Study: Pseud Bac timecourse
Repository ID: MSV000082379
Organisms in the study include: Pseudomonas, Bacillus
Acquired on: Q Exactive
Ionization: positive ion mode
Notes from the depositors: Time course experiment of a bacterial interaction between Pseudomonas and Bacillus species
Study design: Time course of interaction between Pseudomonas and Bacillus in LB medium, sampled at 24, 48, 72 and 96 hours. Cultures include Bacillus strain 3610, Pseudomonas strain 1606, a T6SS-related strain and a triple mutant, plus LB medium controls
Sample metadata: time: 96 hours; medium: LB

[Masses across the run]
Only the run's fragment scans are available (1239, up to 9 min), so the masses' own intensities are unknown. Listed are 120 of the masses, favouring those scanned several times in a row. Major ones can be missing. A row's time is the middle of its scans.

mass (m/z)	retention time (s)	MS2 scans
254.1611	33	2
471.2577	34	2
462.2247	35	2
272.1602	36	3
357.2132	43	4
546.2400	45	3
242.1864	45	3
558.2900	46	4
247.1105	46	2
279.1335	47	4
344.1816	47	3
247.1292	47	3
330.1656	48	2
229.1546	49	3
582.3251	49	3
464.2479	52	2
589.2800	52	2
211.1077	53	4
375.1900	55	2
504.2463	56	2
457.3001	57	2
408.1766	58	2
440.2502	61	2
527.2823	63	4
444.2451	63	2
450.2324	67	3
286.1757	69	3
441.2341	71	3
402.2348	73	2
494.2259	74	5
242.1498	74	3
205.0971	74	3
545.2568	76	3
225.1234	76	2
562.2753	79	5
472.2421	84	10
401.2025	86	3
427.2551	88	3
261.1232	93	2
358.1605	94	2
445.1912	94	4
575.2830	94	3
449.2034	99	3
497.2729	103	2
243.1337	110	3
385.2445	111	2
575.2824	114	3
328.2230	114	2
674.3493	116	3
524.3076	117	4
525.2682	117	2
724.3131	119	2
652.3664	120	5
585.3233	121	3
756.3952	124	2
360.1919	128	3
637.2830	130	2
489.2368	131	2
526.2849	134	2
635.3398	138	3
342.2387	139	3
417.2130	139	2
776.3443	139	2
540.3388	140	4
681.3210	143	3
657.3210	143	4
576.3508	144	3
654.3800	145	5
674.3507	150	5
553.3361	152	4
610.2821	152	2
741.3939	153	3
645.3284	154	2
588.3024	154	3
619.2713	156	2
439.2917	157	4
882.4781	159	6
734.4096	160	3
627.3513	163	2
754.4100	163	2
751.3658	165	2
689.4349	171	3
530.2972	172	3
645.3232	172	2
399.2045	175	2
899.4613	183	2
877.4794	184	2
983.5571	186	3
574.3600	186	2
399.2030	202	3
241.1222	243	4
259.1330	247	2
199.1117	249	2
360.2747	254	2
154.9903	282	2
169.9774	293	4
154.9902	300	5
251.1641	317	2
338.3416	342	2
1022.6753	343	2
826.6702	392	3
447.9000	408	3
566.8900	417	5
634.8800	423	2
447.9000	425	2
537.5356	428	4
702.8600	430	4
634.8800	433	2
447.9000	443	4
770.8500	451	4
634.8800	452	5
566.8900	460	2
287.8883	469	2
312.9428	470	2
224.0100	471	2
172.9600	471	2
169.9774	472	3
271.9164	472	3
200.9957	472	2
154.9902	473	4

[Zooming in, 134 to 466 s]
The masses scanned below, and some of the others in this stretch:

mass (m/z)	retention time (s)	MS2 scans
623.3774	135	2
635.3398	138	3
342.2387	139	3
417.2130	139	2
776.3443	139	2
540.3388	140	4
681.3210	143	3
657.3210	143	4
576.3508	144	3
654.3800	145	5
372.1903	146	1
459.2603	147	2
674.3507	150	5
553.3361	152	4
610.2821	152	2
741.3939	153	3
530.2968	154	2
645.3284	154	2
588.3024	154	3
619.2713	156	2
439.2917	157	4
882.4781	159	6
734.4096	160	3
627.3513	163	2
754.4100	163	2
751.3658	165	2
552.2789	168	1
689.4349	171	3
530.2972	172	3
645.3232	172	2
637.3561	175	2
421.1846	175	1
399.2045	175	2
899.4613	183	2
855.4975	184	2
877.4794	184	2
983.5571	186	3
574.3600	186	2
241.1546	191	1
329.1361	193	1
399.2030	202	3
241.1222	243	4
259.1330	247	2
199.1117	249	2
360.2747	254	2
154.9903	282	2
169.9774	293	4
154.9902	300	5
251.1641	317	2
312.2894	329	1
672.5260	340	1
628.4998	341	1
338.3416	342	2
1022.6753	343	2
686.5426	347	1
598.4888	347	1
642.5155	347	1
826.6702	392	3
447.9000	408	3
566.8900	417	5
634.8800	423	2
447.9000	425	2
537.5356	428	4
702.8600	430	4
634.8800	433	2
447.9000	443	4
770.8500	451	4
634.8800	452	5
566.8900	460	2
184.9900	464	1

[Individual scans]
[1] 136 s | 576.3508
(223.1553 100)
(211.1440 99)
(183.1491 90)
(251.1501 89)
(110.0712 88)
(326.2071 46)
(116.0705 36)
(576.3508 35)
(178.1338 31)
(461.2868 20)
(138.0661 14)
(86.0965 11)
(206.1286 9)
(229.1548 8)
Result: C28H46N7O6+; most likely C28H45N7O6 as [M+H]+. No structure assigned. Class: Polypeptides.
Peak assignments: 86.0965: C5H12N+ | 110.0712: C5H8N3+ | 116.0705: C5H10NO2+ | 138.0661: C6H8N3O+ | 178.1338: C10H16N3+ | 183.1491: C10H19N2O+ | 206.1286: C11H16N3O+ | 211.1440: C11H19N2O2+ | 223.1553: C11H19N4O+ | 229.1548: C11H21N2O3+ | 326.2071: C16H28N3O4+ | 461.2868: C23H37N6O4+ | 576.3508: C28H46N7O6+ (precursor)

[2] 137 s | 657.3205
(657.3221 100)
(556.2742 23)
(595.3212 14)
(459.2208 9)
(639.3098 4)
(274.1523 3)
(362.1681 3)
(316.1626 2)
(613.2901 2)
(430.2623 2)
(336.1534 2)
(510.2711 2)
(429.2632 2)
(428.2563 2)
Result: C30H46N6NaO9+; most likely C30H46N6O9 as [M+Na]+. No structure assigned. Class: Polypeptides.
Ranked candidates for C30H46N6O9 [M+Na]+: CC(C)CC(NC(=O)C1CCCN1C(=O)C1CCC(=O)N1)C(=O)N1CCCC1C(=O)N1CCCC1C(=O)NC(C(=O)O)C(C)O (in silico) (0.13) | CCC(C)C(NC(=O)C1CCCN1C(=O)C1CCC(=O)N1)C(=O)N1CCCC1C(=O)N1CCCC1C(=O)NC(C(=O)O)C(C)O (in silico) (0.07) | none of these (0.80)
Peak assignments: 336.1534: C14H23N3NaO5+ | 430.2623: C17H37N5NaO6+ | 595.3212: C29H44N6NaO6+ (loss of CH2O3) | 639.3098: C30H44N6NaO8+ (loss of H2O) | 657.3221: C30H46N6NaO9+ (precursor)

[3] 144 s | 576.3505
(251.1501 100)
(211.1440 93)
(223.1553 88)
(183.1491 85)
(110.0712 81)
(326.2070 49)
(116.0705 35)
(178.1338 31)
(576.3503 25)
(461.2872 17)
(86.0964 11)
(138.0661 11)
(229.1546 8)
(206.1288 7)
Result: C28H46N7O6+; most likely C28H45N7O6 as [M+H]+. No structure assigned. Class: Polypeptides.
Peak assignments: 86.0964: C5H12N+ | 110.0712: C5H8N3+ | 116.0705: C5H10NO2+ | 138.0661: C6H8N3O+ | 178.1338: C10H16N3+ | 183.1491: C10H19N2O+ | 206.1288: C11H16N3O+ | 211.1440: C11H19N2O2+ | 223.1553: C11H19N4O+ | 229.1546: C11H21N2O3+ | 326.2070: C16H28N3O4+ | 461.2872: C23H37N6O4+ | 576.3503: C28H46N7O6+ (precursor)

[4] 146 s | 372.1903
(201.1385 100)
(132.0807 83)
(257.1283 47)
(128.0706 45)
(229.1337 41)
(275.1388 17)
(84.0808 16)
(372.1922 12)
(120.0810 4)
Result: C20H26N3O4+; most likely C20H25N3O4 as [M+H]+. No structure assigned. Class: Carboxylic acids and derivatives.
Peak assignments: 84.0808: C5H10N+ | 128.0706: C6H10NO2+ | 132.0807: C9H10N+ | 201.1385: C13H17N2+ | 229.1337: C14H17N2O+ | 257.1283: C15H17N2O2+ | 275.1388: C15H19N2O3+ (loss of C5H7NO) | 372.1922: C20H26N3O4+ (precursor)

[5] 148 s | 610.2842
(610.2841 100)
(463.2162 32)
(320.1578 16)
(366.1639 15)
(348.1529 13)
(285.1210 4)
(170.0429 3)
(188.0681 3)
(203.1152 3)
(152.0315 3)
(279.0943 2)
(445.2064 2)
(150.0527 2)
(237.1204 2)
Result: C29H41N5NaO8+; most likely C29H41N5O8 as [M+Na]+. No structure assigned.
Ranked candidates for C29H41N5O8 [M+Na]+: CC(C)C(NC(=O)C1CCCN1)C(=O)NC(CCC(=O)O)C(=O)N1CCCC1C(=O)NC(Cc1ccccc1)C(=O)O (0.25) | CC(C)C(N)C(=O)N1CCCC1C(=O)NC(CCC(=O)O)C(=O)N1CCCC1C(=O)NC(Cc1ccccc1)C(=O)O (in silico) (0.06) | none of these (0.69)
Peak assignments: 150.0527: C6H9NNaO2+ | 152.0315: C5H7NNaO3+ | 188.0681: C9H11NNaO2+ | 203.1152: C10H16N2NaO+ | 285.1210: C14H18N2NaO3+ | 366.1639: C15H25N3NaO6+ | 463.2162: C20H32N4NaO7+ | 610.2841: C29H41N5NaO8+ (precursor)

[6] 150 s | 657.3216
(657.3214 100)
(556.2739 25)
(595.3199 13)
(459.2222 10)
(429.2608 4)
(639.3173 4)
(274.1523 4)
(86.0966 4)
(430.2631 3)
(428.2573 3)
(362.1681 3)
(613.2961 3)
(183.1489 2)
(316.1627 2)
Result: C30H46N6NaO9+; most likely C30H46N6O9 as [M+Na]+. No structure assigned. Class: Polypeptides.
Ranked candidates for C30H46N6O9 [M+Na]+: CC(C)CC(NC(=O)C1CCCN1C(=O)C1CCC(=O)N1)C(=O)N1CCCC1C(=O)N1CCCC1C(=O)NC(C(=O)O)C(C)O (in silico) (0.13) | CCC(C)C(NC(=O)C1CCCN1C(=O)C1CCC(=O)N1)C(=O)N1CCCC1C(=O)N1CCCC1C(=O)NC(C(=O)O)C(C)O (in silico) (0.07) | none of these (0.80)
Peak assignments: 86.0966: C5H12N+ | 183.1489: C10H19N2O+ | 430.2631: C17H37N5NaO6+ | 595.3199: C29H44N6NaO6+ (loss of CH2O3) | 657.3214: C30H46N6NaO9+ (precursor)

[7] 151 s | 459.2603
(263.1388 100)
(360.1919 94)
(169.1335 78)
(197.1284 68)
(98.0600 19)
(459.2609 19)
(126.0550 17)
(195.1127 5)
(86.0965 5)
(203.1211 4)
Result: C24H35N4O5+; most likely C24H34N4O5 as [M+H]+. No structure assigned. Class: Polypeptides.
Ranked candidates for C24H34N4O5 [M+H]+: CC(C)C(N)C(=O)N1CCCC1C(=O)N1CCCC1C(=O)NC(Cc1ccccc1)C(=O)O (in silico) (0.21) | none of these (0.79)
Peak assignments: 86.0965: C5H12N+ | 98.0600: C5H8NO+ | 126.0550: C6H8NO2+ | 169.1335: C9H17N2O+ | 195.1127: C10H15N2O2+ | 197.1284: C10H17N2O2+ | 263.1388: C14H19N2O3+ | 360.1919: C19H26N3O4+ (loss of C5H9NO) | 459.2609: C24H35N4O5+ (precursor)

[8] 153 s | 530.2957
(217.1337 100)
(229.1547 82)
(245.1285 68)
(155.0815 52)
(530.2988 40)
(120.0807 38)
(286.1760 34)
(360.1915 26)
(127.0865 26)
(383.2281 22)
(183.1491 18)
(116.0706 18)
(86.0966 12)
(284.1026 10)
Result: C27H40N5O6+; most likely C27H39N5O6 as [M+H]+. No structure assigned. Class: Polypeptides.
Peak assignments: 86.0966: C5H12N+ | 116.0706: C5H10NO2+ | 120.0807: C8H10N+ | 127.0865: C6H11N2O+ | 155.0815: C7H11N2O2+ | 183.1491: C10H19N2O+ | 217.1337: C13H17N2O+ | 229.1547: C11H21N2O3+ | 245.1285: C14H17N2O2+ | 284.1026: C15H14N3O3+ | 286.1760: C13H24N3O4+ | 360.1915: C19H26N3O4+ | 383.2281: C18H31N4O5+ | 530.2988: C27H40N5O6+ (precursor)

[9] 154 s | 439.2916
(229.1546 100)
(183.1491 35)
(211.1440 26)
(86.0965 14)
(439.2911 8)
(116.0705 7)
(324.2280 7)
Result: C22H39N4O5+; most likely C22H38N4O5 as [M+H]+. No structure assigned. Class: Polypeptides.
Ranked candidates for C22H38N4O5 [M+H]+: CC(C)CC(N)C(=O)N1CCCC1C(=O)NC(CC(C)C)C(=O)N1CCCC1C(=O)O (in silico) (0.07) | CCC(C)C(N)C(=O)N1CCCC1C(=O)NC(CC(C)C)C(=O)N1CCCC1C(=O)O (in silico) (0.04) | CCC(C)C(NC(=O)C1CCCN1C(=O)C(N)CC(C)C)C(=O)N1CCCC1C(=O)O (in silico) (0.03) | none of these (0.86)
Peak assignments: 86.0965: C5H12N+ | 116.0705: C5H10NO2+ | 183.1491: C10H19N2O+ | 211.1440: C11H19N2O2+ | 229.1546: C11H21N2O3+ | 324.2280: C17H30N3O3+ | 439.2911: C22H39N4O5+ (precursor)

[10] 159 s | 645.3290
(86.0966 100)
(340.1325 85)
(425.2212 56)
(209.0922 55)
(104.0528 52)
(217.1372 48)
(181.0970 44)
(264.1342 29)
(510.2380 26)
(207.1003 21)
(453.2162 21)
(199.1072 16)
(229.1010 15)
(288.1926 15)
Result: C28H49N6O9S+; most likely C28H48N6O9S as [M+H]+. No structure assigned. Class: Polypeptides.
Peak assignments: 86.0966: C5H12N+ | 104.0528: C4H10NS+ | 181.0970: C9H13N2O2+ | 199.1072: C9H15N2O3+ | 207.1003: C10H13N3O2+• | 209.0922: C10H13N2O3+ | 217.1372: C10H21N2OS+ | 264.1342: C13H18N3O3+ | 288.1926: C13H26N3O4+ | 510.2380: C23H36N5O6S+

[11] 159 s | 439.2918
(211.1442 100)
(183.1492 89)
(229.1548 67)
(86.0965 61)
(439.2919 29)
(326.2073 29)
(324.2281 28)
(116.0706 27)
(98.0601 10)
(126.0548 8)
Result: C22H39N4O5+; most likely C22H38N4O5 as [M+H]+. No structure assigned. Class: Polypeptides.
Ranked candidates for C22H38N4O5 [M+H]+: CC(C)CC(N)C(=O)N1CCCC1C(=O)NC(CC(C)C)C(=O)N1CCCC1C(=O)O (in silico) (0.07) | CCC(C)C(N)C(=O)N1CCCC1C(=O)NC(CC(C)C)C(=O)N1CCCC1C(=O)O (in silico) (0.04) | CCC(C)C(NC(=O)C1CCCN1C(=O)C(N)CC(C)C)C(=O)N1CCCC1C(=O)O (in silico) (0.03) | none of these (0.86)
Peak assignments: 86.0965: C5H12N+ | 98.0601: C5H8NO+ | 116.0706: C5H10NO2+ | 126.0548: C6H8NO2+ | 183.1492: C10H19N2O+ | 211.1442: C11H19N2O2+ | 229.1548: C11H21N2O3+ | 324.2281: C17H30N3O3+ | 326.2073: C16H28N3O4+ | 439.2919: C22H39N4O5+ (precursor)

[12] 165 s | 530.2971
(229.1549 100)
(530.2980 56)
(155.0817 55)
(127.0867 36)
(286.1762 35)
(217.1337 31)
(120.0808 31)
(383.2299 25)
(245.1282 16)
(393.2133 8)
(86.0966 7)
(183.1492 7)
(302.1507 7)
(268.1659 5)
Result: C27H40N5O6+; most likely C27H39N5O6 as [M+H]+. No structure assigned. Class: Polypeptides.
Peak assignments: 86.0966: C5H12N+ | 120.0808: C8H10N+ | 127.0867: C6H11N2O+ | 155.0817: C7H11N2O2+ | 183.1492: C10H19N2O+ | 217.1337: C13H17N2O+ | 229.1549: C11H21N2O3+ | 245.1282: C14H17N2O2+ | 268.1659: C13H22N3O3+ | 286.1762: C13H24N3O4+ | 302.1507: C16H20N3O3+ | 383.2299: C18H31N4O5+ | 393.2133: C19H29N4O5+ | 530.2980: C27H40N5O6+ (precursor)

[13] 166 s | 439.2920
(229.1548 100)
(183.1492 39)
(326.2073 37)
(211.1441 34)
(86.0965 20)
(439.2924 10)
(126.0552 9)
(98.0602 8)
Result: C22H39N4O5+; most likely C22H38N4O5 as [M+H]+. No structure assigned. Class: Polypeptides.
Ranked candidates for C22H38N4O5 [M+H]+: CC(C)CC(N)C(=O)N1CCCC1C(=O)N1CCCC1C(=O)NC(CC(C)C)C(=O)O (0.13) | CCC(C)C(N)C(=O)N1CCCC1C(=O)N1CCCC1C(=O)NC(CC(C)C)C(=O)O (in silico) (0.06) | CCC(C)C(N)C(=O)N1CCCC1C(=O)N1CCCC1C(=O)NC(C(=O)O)C(C)CC (in silico) (0.05) | CCC(C)C(NC(=O)C1CCCN1C(=O)C1CCCN1C(=O)C(N)CC(C)C)C(=O)O (in silico) (0.04) | none of these (0.72)
Peak assignments: 86.0965: C5H12N+ | 98.0602: C5H8NO+ | 126.0552: C6H8NO2+ | 183.1492: C10H19N2O+ | 211.1441: C11H19N2O2+ | 229.1548: C11H21N2O3+ | 326.2073: C16H28N3O4+ | 439.2924: C22H39N4O5+ (precursor)

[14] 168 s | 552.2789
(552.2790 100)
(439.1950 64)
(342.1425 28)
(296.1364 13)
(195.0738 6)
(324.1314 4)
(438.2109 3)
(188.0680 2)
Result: Appears at about the same time as scan 12, and the two masses fit one molecule, C27H39N5O6, as [M+H]+ there and [M+Na]+ here. Tentatively CC(C)CC(NC(=O)C1CCCN1C(=O)C(Cc1ccccc1)NC(=O)C1CCCN1C(=O)CN)C(=O)O or a related isomer (C27H39N5O6, [M+Na]+). Class: Polypeptides.
Peak assignments: 195.0738: C7H12N2NaO3+ | 438.2109: C21H29N5NaO4+ | 439.1950: C21H28N4NaO5+ | 552.2790: C27H39N5NaO6+ (precursor)

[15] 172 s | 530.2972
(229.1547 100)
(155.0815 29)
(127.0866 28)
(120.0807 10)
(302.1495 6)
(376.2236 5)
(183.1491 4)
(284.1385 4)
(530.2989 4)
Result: Appears at about the same time as scan 14, and the two masses fit one molecule, C27H39N5O6, as [M+Na]+ there and [M+H]+ here. That would make the ion C27H40N5O6+.
Ranked candidates for C27H39N5O6 [M+H]+: CCC(C)C(NC(=O)C1CCCN1C(=O)C(Cc1ccccc1)NC(=O)C1CCCN1C(=O)CN)C(=O)O (0.49) | CC(C)CC(NC(=O)C1CCCN1C(=O)C(Cc1ccccc1)NC(=O)C1CCCN1C(=O)CN)C(=O)O (0.21) | none of these (0.30)
Peak assignments: 120.0807: C8H10N+ | 127.0866: C6H11N2O+ | 155.0815: C7H11N2O2+ | 229.1547: C11H21N2O3+ | 302.1495: C16H20N3O3+ | 376.2236: C20H30N3O4+ | 530.2989: C27H40N5O6+ (precursor)

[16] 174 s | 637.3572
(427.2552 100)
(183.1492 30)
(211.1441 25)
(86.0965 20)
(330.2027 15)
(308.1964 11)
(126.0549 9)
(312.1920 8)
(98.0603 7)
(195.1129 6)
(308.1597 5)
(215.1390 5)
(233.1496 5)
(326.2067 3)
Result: C30H49N6O9+; most likely C30H48N6O9 as [M+H]+. No structure assigned. Class: Polypeptides.
Ranked candidates for C30H48N6O9 [M+H]+: CCC(C)C(NC(=O)C1CCCN1C(=O)C1CCCN1C(=O)C(NC(=O)C1CCC(=O)N1)C(C)C)C(=O)NC(C(=O)O)C(C)O (in silico) (0.07) | CC(C)CC(NC(=O)C1CCCN1C(=O)C1CCCN1C(=O)C(NC(=O)C1CCC(=O)N1)C(C)C)C(=O)NC(C(=O)O)C(C)O (in silico) (0.07) | none of these (0.86)
Peak assignments: 86.0965: C5H12N+ | 98.0603: C5H8NO+ | 126.0549: C6H8NO2+ | 183.1492: C10H19N2O+ | 195.1129: C10H15N2O2+ | 211.1441: C11H19N2O2+ | 215.1390: C10H19N2O3+ | 233.1496: C10H21N2O4+ | 308.1597: C15H22N3O4+ | 308.1964: C16H26N3O3+ | 312.1920: C15H26N3O4+ | 330.2027: C15H28N3O5+ | 427.2552: C20H35N4O6+

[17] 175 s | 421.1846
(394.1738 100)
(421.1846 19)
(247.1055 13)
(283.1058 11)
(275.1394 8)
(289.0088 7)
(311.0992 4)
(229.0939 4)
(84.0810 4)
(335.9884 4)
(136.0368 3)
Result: C21H26N4NaO4+; most likely C21H26N4O4 as [M+Na]+. No structure assigned.
Peak assignments: 84.0810: C5H10N+ | 247.1055: C11H16N2NaO3+ | 283.1058: C14H16N2NaO3+ | 311.0992: C15H16N2NaO4+ | 394.1738: C20H25N3NaO4+ (loss of HCN) | 421.1846: C21H26N4NaO4+ (precursor)

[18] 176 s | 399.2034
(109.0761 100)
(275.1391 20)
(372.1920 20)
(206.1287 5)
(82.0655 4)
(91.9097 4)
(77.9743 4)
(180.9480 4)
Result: C21H27N4O4+; most likely C21H26N4O4 as [M+H]+. No structure assigned. Another ion of the same compound would help confirm this.
Peak assignments: 82.0655: C5H8N+ | 109.0761: C6H9N2+ | 206.1287: C11H16N3O+ | 275.1391: C15H19N2O3+ | 372.1920: C20H26N3O4+ (loss of HCN)

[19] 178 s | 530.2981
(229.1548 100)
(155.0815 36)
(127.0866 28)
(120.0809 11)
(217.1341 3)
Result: Elutes with scan 14, and the two masses fit one molecule, C27H39N5O6, as [M+Na]+ there and [M+H]+ here. That would make the ion C27H40N5O6+.
Peak assignments: 120.0809: C8H10N+ | 127.0866: C6H11N2O+ | 155.0815: C7H11N2O2+ | 229.1548: C11H21N2O3+

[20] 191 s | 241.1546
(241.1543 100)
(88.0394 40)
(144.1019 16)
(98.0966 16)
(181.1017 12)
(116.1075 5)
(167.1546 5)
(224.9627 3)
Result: Ion formula C12H21N2O3+; adduct and structure open. Class: Carboxylic acids and derivatives.
Peak assignments: 88.0394: C3H6NO2+ | 98.0966: C6H12N+ | 116.1075: C6H14NO+ | 144.1019: C7H14NO2+ (loss of C5H7NO) | 167.1546: C10H19N2+ (loss of C2H2O3) | 241.1543: C12H21N2O3+ (precursor)

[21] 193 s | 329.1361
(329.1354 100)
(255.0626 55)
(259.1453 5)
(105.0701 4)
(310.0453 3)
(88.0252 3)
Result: Ion formula C17H22NaO5+; adduct and structure open.
Ranked candidates for C17H22O5 [M+Na]+: diethyl 2-[(3-propoxyphenyl)methylidene]propanedioate, CCCOc1cccc(C=C(C(=O)OCC)C(=O)OCC)c1 (0.15) | 3,4,4-triethoxy-2-(4-methoxyphenyl)cyclobut-2-en-1-one, CCOC1=C(c2ccc(OC)cc2)C(=O)C1(OCC)OCC (0.04) | none of these (0.81)
Peak assignments: 105.0701: C8H9+ | 255.0626: C13H12NaO4+ (loss of C4H10O) | 329.1354: C17H22NaO5+ (precursor)

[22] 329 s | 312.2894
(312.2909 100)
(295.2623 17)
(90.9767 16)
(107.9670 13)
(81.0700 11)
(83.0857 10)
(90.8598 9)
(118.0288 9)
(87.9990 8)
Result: Ion formula C19H38NO2+; adduct and structure open.

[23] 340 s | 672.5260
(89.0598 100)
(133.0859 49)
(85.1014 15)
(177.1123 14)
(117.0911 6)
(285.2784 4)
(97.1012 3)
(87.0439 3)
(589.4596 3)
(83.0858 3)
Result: Tentatively CCCCCCCCCCCCCCOCCOCCOCCOCCOCCOCCOCCOCCOCCOCCO or a related isomer (C34H70O11, [M+NH4]+). Class: Organooxygen compounds.
Peak assignments: 85.1014: C6H13+ | 89.0598: C4H9O2+ | 117.0911: C6H13O2+ | 133.0859: C6H13O3+ | 177.1123: C8H17O4+

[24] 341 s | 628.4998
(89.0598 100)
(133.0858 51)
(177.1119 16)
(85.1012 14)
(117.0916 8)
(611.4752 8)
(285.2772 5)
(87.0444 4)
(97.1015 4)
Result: Tentatively CCCCCCCCCCCCCCOCCOCCOCCOCCOCCOCCOCCOCCOCCO or a related isomer (C32H66O10, [M+NH4]+). Class: Organooxygen compounds.
Peak assignments: 85.1012: C6H13+ | 87.0444: C4H7O2+ | 89.0598: C4H9O2+ | 117.0916: C6H13O2+ | 133.0858: C6H13O3+ | 177.1119: C8H17O4+ | 611.4752: C32H67O10+ (loss of NH3)

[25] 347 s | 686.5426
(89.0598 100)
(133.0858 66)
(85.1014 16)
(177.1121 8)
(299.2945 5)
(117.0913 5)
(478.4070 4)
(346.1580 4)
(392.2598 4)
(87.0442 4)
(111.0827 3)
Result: Tentatively CCCCCCCCCCCCCCCOCCOCCOCCOCCOCCOCCOCCOCCOCCOCCO or a related isomer (C35H72O11, [M+NH4]+). Class: Organooxygen compounds.
Peak assignments: 85.1014: C6H13+ | 89.0598: C4H9O2+ | 117.0913: C6H13O2+ | 133.0858: C6H13O3+ | 177.1121: C8H17O4+ | 299.2945: C19H39O2+

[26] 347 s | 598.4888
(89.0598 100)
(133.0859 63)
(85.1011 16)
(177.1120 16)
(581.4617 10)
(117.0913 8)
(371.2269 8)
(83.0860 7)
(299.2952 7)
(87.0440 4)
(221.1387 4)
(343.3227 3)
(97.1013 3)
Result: Tentatively CCCCCCCCCCCCCCCOCCOCCOCCOCCOCCOCCOCCOCCO or a related isomer (C31H64O9, [M+NH4]+). Class: Organooxygen compounds.
Peak assignments: 83.0860: C6H11+ | 85.1011: C6H13+ | 117.0913: C6H13O2+ | 299.2952: C19H39O2+ | 371.2269: C16H35O9+ | 581.4617: C31H65O9+ (loss of NH3)

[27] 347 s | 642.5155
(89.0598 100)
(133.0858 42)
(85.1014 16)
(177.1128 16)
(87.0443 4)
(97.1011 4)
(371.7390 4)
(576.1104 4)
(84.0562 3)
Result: C33H72NO10+; most likely C33H68O10 as [M+NH4]+. No structure assigned.
Ranked candidates for C33H68O10 [M+NH4]+: CCCCCCCCCCCCCCCOCCOCCOCCOCCOCCOCCOCCOCCOCCO (0.46) | CCCCCCCCCCCCCC(C)OCCOCCOCCOCCOCCOCCOCCOCCOCCO (in silico) (0.03) | none of these (0.51)
Peak assignments: 85.1014: C6H13+ | 87.0443: C4H7O2+ | 89.0598: C4H9O2+ | 97.1011: C7H13+ | 133.0858: C6H13O3+ | 177.1128: C8H17O4+

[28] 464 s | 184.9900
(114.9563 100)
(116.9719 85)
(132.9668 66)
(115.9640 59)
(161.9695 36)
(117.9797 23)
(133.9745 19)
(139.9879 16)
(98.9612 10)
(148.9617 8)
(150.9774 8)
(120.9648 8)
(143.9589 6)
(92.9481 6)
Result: Likely inorganic or metal-containing ion.

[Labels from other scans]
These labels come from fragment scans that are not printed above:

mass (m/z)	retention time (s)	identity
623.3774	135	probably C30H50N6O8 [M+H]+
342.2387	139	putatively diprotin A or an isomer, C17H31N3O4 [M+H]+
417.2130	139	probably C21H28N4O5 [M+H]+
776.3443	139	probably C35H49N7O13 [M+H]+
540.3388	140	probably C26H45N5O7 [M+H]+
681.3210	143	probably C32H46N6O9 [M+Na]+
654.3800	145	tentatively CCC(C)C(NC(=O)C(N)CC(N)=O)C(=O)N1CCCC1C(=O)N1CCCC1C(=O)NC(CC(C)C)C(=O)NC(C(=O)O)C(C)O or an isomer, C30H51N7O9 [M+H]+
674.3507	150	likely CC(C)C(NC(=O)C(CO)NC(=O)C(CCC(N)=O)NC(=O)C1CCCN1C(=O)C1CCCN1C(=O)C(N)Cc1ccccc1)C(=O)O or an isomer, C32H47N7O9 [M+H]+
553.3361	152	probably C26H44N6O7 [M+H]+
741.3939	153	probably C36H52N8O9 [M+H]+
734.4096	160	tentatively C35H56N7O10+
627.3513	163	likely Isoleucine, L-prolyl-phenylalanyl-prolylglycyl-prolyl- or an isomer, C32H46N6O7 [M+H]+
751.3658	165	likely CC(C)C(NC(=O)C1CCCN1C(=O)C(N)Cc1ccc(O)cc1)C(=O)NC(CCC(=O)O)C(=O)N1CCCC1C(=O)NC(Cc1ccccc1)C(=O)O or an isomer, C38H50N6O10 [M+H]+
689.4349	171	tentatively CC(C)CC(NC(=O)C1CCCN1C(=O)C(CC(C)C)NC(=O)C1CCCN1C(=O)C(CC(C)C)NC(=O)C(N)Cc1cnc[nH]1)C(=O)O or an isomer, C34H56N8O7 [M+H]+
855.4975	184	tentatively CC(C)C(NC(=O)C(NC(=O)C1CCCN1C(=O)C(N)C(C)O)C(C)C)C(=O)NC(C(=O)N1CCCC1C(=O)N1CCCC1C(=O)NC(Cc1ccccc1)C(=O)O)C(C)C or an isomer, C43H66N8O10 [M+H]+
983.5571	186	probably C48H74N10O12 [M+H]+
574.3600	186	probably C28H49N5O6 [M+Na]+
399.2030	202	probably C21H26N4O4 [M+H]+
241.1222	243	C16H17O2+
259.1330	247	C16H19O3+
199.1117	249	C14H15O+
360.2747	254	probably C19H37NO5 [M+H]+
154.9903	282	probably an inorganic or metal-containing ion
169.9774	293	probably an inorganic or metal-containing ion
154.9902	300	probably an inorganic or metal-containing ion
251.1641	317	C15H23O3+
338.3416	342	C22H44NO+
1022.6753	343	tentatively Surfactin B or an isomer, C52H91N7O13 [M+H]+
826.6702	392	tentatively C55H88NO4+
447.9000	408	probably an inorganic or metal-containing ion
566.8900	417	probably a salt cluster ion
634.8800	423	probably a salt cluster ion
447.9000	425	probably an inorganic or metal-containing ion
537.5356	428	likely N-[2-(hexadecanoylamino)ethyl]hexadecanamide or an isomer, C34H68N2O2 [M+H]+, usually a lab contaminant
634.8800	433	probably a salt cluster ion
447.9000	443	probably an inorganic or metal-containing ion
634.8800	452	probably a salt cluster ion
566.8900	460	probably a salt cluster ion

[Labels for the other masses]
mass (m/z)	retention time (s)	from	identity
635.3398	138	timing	probably [M+H]+ of the molecule that gives 657.3210 (C30H46N6O9)
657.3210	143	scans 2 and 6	probably C30H46N6O9 [M+Na]+
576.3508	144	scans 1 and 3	probably C28H45N7O6 [M+H]+
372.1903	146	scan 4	probably C20H25N3O4 [M+H]+
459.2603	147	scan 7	probably C24H34N4O5 [M+H]+
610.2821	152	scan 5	probably C29H41N5O8 [M+Na]+
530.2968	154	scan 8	probably C27H39N5O6 [M+H]+
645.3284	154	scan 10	probably C28H48N6O9S [M+H]+
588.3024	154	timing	probably [M+H]+ of the molecule that gives 610.2821 (C29H41N5O8)
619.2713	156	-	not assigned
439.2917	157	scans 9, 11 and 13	probably C22H38N4O5 [M+H]+
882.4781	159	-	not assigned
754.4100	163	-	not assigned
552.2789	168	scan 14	tentatively CC(C)CC(NC(=O)C1CCCN1C(=O)C(Cc1ccccc1)NC(=O)C1CCCN1C(=O)CN)C(=O)O or an isomer, C27H39N5O6 [M+Na]+
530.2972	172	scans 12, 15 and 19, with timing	probably [M+H]+ of the molecule that gives 552.2789 (C27H39N5O6)
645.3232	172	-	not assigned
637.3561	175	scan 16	probably C30H48N6O9 [M+H]+
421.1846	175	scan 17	probably C21H26N4O4 [M+Na]+
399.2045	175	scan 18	probably C21H26N4O4 [M+H]+
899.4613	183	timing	probably [M+2Na-H]+ of the molecule that gives 855.4975 (C43H66N8O10)
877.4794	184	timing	probably [M+Na]+ of the molecule that gives 855.4975 (C43H66N8O10)
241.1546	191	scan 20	C12H21N2O3+
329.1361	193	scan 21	C17H22NaO5+
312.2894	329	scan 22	probably C19H38NO2+
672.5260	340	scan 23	tentatively CCCCCCCCCCCCCCOCCOCCOCCOCCOCCOCCOCCOCCOCCOCCO or an isomer, C34H70O11 [M+NH4]+, usually a lab contaminant
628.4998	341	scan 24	tentatively CCCCCCCCCCCCCCOCCOCCOCCOCCOCCOCCOCCOCCOCCO or an isomer, C32H66O10 [M+NH4]+, usually a lab contaminant
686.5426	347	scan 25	tentatively CCCCCCCCCCCCCCCOCCOCCOCCOCCOCCOCCOCCOCCOCCOCCO or an isomer, C35H72O11 [M+NH4]+, usually a lab contaminant
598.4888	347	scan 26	tentatively CCCCCCCCCCCCCCCOCCOCCOCCOCCOCCOCCOCCOCCO or an isomer, C31H64O9 [M+NH4]+, usually a lab contaminant
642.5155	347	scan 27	probably C33H68O10 [M+NH4]+, in a PEG-type series, so probably a contaminant
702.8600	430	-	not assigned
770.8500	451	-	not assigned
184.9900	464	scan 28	probably an inorganic or metal-containing ion

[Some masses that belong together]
- At 143 s, 2 masses probably come from one molecule, C30H46N6O9: 657.3210 [M+Na]+ and 635.3398 [M+H]+.
- At 152 s, 2 masses probably come from one molecule, C29H41N5O8: 610.2821 [M+Na]+ and 588.3024 [M+H]+.
- At 168 s, 2 masses probably come from one molecule, tentatively CC(C)CC(NC(=O)C1CCCN1C(=O)C(Cc1ccccc1)NC(=O)C1CCCN1C(=O)CN)C(=O)O or an isomer (C27H39N5O6): 552.2789 [M+Na]+ and 530.2972 [M+H]+.
- At 184 s, 3 masses probably come from one molecule, tentatively CC(C)C(NC(=O)C(NC(=O)C1CCCN1C(=O)C(N)C(C)O)C(C)C)C(=O)NC(C(=O)N1CCCC1C(=O)N1CCCC1C(=O)NC(Cc1ccccc1)C(=O)O)C(C)C or an isomer (C43H66N8O10): 855.4975 [M+H]+, 877.4794 [M+Na]+ and 899.4613 [M+2Na-H]+.